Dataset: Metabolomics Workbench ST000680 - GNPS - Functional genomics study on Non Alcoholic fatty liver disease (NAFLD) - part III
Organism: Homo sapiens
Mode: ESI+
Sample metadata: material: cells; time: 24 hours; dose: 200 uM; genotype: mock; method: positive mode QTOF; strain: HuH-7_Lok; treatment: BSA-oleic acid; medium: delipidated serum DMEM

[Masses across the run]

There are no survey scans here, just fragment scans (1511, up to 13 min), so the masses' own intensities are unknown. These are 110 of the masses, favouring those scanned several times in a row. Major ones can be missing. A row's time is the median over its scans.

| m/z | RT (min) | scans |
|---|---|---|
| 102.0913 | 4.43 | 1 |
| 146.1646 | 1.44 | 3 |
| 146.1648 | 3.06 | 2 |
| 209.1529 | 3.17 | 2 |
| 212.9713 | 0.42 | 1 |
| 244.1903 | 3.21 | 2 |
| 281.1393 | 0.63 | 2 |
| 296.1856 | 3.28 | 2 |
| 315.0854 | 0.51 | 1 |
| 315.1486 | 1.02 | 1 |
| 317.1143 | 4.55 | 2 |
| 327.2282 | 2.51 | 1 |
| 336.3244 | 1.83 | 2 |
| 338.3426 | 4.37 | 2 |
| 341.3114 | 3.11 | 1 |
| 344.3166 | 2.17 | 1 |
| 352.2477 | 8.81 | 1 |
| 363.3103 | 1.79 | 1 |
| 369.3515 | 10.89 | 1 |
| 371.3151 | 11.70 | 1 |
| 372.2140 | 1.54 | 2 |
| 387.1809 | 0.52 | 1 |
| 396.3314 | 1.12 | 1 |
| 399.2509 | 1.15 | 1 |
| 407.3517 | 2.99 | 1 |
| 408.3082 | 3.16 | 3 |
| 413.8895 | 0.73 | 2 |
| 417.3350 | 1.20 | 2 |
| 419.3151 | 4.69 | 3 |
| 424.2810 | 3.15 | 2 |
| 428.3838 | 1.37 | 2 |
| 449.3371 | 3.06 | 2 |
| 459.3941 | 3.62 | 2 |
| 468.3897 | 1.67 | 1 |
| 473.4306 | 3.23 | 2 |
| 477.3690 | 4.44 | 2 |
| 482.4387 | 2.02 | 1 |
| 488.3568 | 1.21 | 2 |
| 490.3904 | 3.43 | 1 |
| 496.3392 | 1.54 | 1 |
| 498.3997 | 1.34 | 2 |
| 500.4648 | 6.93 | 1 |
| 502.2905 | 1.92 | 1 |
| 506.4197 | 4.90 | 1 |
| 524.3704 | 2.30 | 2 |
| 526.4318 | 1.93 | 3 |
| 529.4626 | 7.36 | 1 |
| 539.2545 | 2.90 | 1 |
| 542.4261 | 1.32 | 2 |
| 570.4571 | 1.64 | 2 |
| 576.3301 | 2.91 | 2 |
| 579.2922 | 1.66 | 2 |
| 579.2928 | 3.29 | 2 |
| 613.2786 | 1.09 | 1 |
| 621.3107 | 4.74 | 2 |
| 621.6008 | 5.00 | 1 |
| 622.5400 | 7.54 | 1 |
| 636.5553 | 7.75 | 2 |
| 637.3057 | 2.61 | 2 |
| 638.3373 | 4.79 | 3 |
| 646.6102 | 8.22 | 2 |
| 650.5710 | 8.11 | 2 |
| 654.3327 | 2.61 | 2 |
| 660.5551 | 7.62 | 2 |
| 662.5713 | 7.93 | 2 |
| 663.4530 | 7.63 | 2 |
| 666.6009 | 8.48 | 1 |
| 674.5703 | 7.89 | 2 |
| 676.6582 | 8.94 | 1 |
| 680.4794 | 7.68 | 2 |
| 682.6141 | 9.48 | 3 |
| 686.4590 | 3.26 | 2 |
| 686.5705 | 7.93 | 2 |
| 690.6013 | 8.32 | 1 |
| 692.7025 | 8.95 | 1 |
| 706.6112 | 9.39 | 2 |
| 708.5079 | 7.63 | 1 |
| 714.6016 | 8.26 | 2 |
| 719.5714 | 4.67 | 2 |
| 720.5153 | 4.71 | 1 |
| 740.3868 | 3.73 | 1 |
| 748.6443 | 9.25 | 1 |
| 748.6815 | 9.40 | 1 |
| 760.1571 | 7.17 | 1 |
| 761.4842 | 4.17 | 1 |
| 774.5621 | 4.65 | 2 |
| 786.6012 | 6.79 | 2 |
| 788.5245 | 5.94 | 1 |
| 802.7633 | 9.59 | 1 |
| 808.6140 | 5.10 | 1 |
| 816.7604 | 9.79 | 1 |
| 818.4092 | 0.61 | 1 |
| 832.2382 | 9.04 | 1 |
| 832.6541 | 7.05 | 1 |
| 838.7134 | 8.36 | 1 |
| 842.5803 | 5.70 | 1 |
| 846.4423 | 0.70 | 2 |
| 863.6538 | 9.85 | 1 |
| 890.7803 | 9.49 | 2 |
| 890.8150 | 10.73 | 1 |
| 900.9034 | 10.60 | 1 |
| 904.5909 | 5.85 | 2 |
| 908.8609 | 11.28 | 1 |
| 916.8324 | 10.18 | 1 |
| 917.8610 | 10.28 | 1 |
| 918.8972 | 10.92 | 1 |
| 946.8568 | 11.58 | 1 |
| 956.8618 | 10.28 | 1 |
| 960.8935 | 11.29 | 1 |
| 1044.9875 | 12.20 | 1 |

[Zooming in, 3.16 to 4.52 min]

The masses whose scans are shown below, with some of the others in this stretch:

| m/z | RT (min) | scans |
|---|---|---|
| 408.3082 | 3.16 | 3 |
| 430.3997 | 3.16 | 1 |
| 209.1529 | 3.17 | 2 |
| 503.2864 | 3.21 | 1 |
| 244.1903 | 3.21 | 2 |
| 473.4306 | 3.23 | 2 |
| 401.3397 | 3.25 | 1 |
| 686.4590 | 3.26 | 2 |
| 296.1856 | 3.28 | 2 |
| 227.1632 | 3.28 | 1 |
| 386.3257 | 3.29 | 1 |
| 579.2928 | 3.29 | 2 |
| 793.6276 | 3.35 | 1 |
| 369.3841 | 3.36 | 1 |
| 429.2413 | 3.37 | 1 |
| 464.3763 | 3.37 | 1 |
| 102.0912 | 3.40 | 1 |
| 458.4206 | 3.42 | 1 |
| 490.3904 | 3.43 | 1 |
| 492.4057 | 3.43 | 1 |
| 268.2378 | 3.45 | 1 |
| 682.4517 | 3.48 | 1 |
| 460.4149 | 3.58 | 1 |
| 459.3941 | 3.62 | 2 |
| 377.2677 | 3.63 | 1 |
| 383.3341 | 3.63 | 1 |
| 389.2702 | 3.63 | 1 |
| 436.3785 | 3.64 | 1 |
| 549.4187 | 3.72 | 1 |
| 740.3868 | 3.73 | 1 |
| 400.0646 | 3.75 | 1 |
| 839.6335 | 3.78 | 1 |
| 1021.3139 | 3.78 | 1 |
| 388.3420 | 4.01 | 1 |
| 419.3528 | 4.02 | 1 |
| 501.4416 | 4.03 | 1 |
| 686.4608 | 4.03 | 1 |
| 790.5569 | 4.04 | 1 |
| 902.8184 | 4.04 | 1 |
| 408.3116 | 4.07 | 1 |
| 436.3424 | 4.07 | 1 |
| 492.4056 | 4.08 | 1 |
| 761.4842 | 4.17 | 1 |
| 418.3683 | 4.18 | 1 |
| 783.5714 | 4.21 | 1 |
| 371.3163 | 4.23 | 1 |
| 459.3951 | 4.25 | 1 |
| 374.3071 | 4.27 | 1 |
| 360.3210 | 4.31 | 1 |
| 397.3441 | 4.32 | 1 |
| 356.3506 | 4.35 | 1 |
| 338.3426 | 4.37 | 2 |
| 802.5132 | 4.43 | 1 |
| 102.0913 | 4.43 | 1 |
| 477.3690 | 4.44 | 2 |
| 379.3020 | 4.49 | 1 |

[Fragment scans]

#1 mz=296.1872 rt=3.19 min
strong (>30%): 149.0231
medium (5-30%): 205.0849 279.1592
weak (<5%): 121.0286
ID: [M+NH4]+ of C16H22O4; a weak lead is Dibutyl phthalate, CCCCOC(=O)c1ccccc1C(=O)OCCCC or something close to it. This scan alone may not settle the call. Confidence 0.67.
Annotated peaks:
149.0231 = C8H5O3+
279.1592 = C16H23O4+ loss of NH3

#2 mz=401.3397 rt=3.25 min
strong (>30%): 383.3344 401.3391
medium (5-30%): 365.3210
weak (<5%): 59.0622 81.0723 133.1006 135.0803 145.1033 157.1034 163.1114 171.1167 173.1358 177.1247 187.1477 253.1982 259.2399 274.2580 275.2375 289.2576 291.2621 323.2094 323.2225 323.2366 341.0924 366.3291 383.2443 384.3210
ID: Ion C27H45O2+, likely [M+H]+ of C27H44O2; structure open.

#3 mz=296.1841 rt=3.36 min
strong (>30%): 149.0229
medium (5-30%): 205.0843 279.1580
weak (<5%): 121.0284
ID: Likely Dibutyl phthalate, CCCCOC(=O)c1ccccc1C(=O)OCCCC or a close isomer (C16H22O4, [M+NH4]+). Confidence 0.90.
Structure candidates for C16H22O4 [M+NH4]+, most likely first:
Dibutyl phthalate, CCCCOC(=O)c1ccccc1C(=O)OCCCC, p=0.45
Diisobutyl phthalate, CC(C)COC(=O)c1ccccc1C(=O)OCC(C)C, p=0.03
other, p=0.52
Annotated peaks:
149.0229 = C8H5O3+
279.1580 = C16H23O4+ loss of NH3

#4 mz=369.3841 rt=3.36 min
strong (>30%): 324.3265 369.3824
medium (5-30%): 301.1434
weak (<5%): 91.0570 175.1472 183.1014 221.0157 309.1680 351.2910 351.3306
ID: Losses from the precursor: C2H7N to 324.3265. Ranked ion formulas (unconfirmed): C23H49N2O+ 0.35. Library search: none.

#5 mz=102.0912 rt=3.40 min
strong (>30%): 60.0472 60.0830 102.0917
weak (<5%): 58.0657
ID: Tentative composition C5H12NO+.

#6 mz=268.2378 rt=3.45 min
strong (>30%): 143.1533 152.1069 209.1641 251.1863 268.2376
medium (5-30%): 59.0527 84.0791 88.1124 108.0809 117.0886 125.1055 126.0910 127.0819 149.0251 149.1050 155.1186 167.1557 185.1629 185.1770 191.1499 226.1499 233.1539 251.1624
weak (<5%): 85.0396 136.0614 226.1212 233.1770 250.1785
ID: Losses from the precursor: C3H9N to 209.1641. Low-mass fragments fit 155.1186 C8H15N2O+, 143.1533 C8H19N2+, 108.0809 C7H10N+, 88.1124 C5H14N+, 85.0396 C3H5N2O+. Ranked ion formulas (unconfirmed): C15H30N3O+ 0.20. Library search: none.

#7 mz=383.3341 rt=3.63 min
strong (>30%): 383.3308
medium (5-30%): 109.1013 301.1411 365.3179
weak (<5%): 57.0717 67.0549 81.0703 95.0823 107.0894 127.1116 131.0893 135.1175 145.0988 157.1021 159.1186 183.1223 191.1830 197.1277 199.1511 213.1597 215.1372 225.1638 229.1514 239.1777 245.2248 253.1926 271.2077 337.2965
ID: Low-mass fragments fit 135.1175 C10H15+, 109.1013 C8H13+, 81.0703 C6H9+, 67.0549 C5H7+. No confident formula. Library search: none.

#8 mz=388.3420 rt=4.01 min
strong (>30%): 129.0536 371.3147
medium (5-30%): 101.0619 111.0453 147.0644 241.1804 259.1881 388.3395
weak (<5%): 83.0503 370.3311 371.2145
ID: Tentative composition C22H46NO4+. Another ion of the same compound would help confirm this. Confidence 0.73.
Annotated peaks:
129.0536 = C6H9O3+
147.0644 = C6H11O4+
370.3311 = C22H44NO3+ loss of H2O
371.3147 = C22H43O4+ loss of NH3
388.3395 = C22H46NO4+ (precursor)

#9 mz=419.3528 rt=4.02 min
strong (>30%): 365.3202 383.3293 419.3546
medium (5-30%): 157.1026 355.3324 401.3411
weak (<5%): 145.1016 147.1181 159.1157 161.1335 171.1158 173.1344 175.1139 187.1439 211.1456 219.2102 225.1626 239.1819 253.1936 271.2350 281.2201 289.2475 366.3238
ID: Ion C27H47O3+, likely [M+H]+ of C27H46O3; structure open. Confidence 0.96. Class: Steroids and steroid derivatives.
Annotated peaks:
159.1157 = C12H15+
171.1158 = C13H15+
365.3202 = C27H41+ loss of 3 H2O
383.3293 = C27H43O+ loss of 2 H2O
401.3411 = C27H45O2+ loss of H2O
419.3546 = C27H47O3+ (precursor)

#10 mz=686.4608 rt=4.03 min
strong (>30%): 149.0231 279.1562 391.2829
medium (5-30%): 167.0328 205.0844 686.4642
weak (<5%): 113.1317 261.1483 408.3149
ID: Tentative composition C40H64NO8+. Another ion of the same compound would help confirm this. Confidence 0.73.
Annotated peaks:
149.0231 = C8H5O3+
167.0328 = C8H7O4+
391.2829 = C24H39O4+
686.4642 = C40H64NO8+ (precursor)

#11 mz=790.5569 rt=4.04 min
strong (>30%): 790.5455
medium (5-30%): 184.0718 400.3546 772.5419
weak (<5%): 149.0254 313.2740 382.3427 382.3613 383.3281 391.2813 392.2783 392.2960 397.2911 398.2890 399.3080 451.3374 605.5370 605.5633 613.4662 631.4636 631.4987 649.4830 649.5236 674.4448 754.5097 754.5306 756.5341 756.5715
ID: A weak lead: PC 34:2;O2, C42H80NO10P, [M+H]+. Confidence 0.56.
Annotated peaks:
313.2740 = C19H37O3+
392.2960 = C27H38NO+
398.2890 = C22H40NO5+
399.3080 = C23H43O5+
605.5633 = C36H78O4P+

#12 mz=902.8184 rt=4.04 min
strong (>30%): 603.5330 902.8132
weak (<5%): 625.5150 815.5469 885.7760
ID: [M+NH4]+ of TG 54:3, C57H104O6 (rule-based lipid annotation).
Annotated peaks:
603.5330 = C39H71O4+
902.8132 = C57H108NO6+ (precursor)

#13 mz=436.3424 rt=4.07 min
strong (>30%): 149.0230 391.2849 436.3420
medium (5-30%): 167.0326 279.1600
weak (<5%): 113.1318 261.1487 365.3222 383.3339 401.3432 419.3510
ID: Ion C26H46NO4+, likely [M+NH4]+ of C26H42O4; structure open. Confidence 0.94. Class: Benzene and substituted derivatives.
Annotated peaks:
149.0230 = C8H5O3+
279.1600 = C16H23O4+
391.2849 = C24H39O4+ loss of C2H7N
436.3420 = C26H46NO4+ (precursor)

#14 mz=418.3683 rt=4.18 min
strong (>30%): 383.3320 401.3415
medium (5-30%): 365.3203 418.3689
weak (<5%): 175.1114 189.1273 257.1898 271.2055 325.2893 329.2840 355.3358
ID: Tentatively 7-Oxocholesterol, CC(C)CCCC(C)C1CCC2C3C(=O)C=C4CC(O)CCC4(C)C3CCC12C (C27H44O2, [M+NH4]+). Confidence 0.52. Class: Steroids and steroid derivatives.
Structure candidates for C27H44O2 [M+NH4]+, most likely first:
7-Oxocholesterol, CC(C)CCCC(C)C1CCC2C3C(=O)C=C4CC(O)CCC4(C)C3CCC12C, p=0.52
CC(C)CCCC(C)C1CCC2C3CC(O)C4=CC(=O)CCC4(C)C3CCC12C, p=0.11
CC(C)CCCC(C)C1CCC2C3CCC45OC4C(=O)CCC5(C)C3CCC12C, p=0.06
CC(C)CCCC(C)C1CCC2C3CC(O)=C4CC5OC5CC4(C)C3CCC12C, p=0.03
other, p=0.28
Annotated peaks:
365.3203 = C27H41+ loss of 2 H2O + NH3
383.3320 = C27H43O+ loss of H2O + NH3
401.3415 = C27H45O2+ loss of NH3
418.3689 = C27H48NO2+ (precursor)

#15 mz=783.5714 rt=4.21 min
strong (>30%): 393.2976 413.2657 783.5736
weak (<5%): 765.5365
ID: Ion C46H80NaO8+, likely [M+Na]+ of C46H80O8; structure open. Confidence 0.73.
Structure candidates for C46H80O8 [M+Na]+, most likely first:
CC(CCC(=O)O)C1CCC2C3C(O)CC4CC(OC(=O)CCCCCCCCCCCCCCCCCCCCC(=O)O)CCC4(C)C3CC(O)C12C (in silico), p=0.13
other, p=0.87
Annotated peaks:
413.2657 = C24H38NaO4+
783.5736 = C46H80NaO8+ (precursor)

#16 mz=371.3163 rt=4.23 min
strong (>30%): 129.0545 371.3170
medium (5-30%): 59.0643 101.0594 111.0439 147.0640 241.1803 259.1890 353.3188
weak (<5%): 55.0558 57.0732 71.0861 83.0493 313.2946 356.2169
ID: Level 2: Di(2-ethylhexyl) adipate | C22H42O4 | [M+H]+ | CCCCC(CC)COC(=O)CCCCC(=O)OCC(CC)CCCC. (Lipids and lipid-like molecules / Fatty Acyls).
Annotated peaks:
71.0861 = C5H11+
83.0493 = C5H7O+
101.0594 = C5H9O2+
111.0439 = C6H7O2+
129.0545 = C6H9O3+
147.0640 = C6H11O4+
241.1803 = C14H25O3+
259.1890 = C14H27O4+
371.3170 = C22H43O4+ (precursor)

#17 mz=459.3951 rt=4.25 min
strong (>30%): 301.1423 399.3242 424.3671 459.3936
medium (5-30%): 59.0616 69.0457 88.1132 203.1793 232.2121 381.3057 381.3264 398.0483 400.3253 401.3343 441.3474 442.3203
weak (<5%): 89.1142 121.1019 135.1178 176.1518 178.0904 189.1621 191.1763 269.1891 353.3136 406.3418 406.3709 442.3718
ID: Tentative composition C29H51N2O2+. Another ion of the same compound would help confirm this.

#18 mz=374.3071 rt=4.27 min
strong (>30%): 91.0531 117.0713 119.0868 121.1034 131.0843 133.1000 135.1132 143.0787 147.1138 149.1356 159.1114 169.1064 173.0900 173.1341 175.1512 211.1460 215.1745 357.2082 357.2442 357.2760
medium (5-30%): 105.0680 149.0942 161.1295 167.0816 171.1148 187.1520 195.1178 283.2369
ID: No confident formula. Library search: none.

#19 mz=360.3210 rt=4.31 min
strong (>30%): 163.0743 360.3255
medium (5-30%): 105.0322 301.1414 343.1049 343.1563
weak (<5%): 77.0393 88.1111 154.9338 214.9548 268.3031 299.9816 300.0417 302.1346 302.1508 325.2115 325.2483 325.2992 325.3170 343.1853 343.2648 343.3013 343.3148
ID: Tentative composition C22H43NNaO+. Another ion of the same compound would help confirm this.

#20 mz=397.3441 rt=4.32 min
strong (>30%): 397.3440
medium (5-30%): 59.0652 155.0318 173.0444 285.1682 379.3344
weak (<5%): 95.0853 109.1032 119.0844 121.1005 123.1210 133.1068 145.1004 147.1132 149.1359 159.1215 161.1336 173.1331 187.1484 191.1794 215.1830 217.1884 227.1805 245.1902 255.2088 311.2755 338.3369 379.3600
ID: Losses from the precursor: H2O to 379.3344. Low-mass fragments fit 173.1331 C13H17+, 145.1004 C11H13+, 121.1005 C9H13+, 95.0853 C7H11+. No confident formula. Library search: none.

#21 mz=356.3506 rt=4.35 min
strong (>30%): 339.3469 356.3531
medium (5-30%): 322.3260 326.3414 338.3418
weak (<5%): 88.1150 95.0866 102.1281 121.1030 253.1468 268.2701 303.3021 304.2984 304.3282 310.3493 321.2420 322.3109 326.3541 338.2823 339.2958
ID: Tentative composition C22H46NO2+.

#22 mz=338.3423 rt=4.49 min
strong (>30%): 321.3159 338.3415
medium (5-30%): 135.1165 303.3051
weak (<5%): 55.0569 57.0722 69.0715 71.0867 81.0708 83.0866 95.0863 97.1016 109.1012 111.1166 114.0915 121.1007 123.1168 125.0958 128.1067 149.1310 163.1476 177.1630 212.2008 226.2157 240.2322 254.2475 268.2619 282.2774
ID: Composition C22H44NO+; not identified further. Confidence 1.00. Class: Fatty Acyls.
Annotated peaks:
95.0863 = C7H11+
97.1016 = C7H13+
109.1012 = C8H13+
111.1166 = C8H15+
114.0915 = C6H12NO+
121.1007 = C9H13+
123.1168 = C9H15+
125.0958 = C8H13O+
128.1067 = C7H14NO+
135.1165 = C10H15+
163.1476 = C12H19+
177.1630 = C13H21+
212.2008 = C13H26NO+
226.2157 = C14H28NO+
240.2322 = C15H30NO+ loss of C7H14
254.2475 = C16H32NO+ loss of C6H12
268.2619 = C17H34NO+ loss of C5H10
282.2774 = C18H36NO+ loss of C4H8
303.3051 = C22H39+ loss of H2O + NH3
321.3159 = C22H41O+ loss of NH3
338.3415 = C22H44NO+ (precursor)

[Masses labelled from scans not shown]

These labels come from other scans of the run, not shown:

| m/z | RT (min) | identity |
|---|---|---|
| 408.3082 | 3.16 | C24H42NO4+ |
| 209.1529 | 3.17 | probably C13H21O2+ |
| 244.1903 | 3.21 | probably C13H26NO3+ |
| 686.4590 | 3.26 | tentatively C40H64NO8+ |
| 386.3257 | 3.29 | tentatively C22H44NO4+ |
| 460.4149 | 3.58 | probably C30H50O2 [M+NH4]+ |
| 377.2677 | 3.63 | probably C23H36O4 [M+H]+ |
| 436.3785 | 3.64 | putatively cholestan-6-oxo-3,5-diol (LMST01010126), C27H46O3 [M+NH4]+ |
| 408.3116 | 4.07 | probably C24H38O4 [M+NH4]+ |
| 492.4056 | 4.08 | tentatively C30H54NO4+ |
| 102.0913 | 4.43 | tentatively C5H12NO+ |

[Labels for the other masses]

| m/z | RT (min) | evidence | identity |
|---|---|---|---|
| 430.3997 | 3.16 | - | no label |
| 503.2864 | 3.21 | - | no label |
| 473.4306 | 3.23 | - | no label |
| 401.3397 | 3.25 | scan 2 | probably C27H44O2 [M+H]+ |
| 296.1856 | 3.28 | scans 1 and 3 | likely Dibutyl phthalate or an isomer, C16H22O4 [M+NH4]+, usually a lab contaminant |
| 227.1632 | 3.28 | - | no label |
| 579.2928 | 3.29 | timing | probably [2M+Na]+ of the molecule that gives 296.1856 (likely Dibutyl phthalate or an isomer), usually a lab contaminant |
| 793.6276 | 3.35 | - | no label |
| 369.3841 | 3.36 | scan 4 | no label |
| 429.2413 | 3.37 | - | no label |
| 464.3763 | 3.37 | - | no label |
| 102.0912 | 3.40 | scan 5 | tentatively C5H12NO+ |
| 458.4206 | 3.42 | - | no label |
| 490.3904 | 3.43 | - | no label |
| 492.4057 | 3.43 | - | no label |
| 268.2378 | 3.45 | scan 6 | no label |
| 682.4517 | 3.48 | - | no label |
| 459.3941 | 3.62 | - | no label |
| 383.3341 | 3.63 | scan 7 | no label |
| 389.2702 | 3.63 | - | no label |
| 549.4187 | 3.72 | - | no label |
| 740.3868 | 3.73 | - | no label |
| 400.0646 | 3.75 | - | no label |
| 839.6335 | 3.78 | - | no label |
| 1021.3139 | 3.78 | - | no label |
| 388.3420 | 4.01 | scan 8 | tentatively C22H46NO4+ |
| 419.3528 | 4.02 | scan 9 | probably C27H46O3 [M+H]+ |
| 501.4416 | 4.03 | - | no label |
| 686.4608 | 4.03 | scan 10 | tentatively C40H64NO8+ |
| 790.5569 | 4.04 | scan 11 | tentatively PC 34:2;O2, C42H80NO10P [M+H]+ |
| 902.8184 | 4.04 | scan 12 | TG 54:3, C57H104O6 [M+NH4]+ |
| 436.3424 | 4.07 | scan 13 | probably C26H42O4 [M+NH4]+ |
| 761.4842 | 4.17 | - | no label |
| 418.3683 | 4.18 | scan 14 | tentatively 7-Oxocholesterol, C27H44O2 [M+NH4]+ |
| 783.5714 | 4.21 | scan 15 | probably C46H80O8 [M+Na]+ |
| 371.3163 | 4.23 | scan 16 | putatively Di(2-ethylhexyl) adipate, C22H42O4 [M+H]+, usually a lab contaminant |
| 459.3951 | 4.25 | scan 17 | tentatively C29H51N2O2+ |
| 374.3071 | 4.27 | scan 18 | no label |
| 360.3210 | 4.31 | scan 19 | tentatively C22H43NNaO+ |
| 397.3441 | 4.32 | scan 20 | no label |
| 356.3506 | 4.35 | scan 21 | tentatively C22H46NO2+ |
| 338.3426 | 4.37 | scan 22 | C22H44NO+ |
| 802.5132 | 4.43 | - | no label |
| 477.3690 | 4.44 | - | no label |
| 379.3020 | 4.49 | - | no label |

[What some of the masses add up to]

- At 3.28 min, 2 masses probably come from one molecule, likely Dibutyl phthalate or an isomer (C16H22O4), usually a lab contaminant: 296.1856 [M+NH4]+ and 579.2928 [2M+Na]+.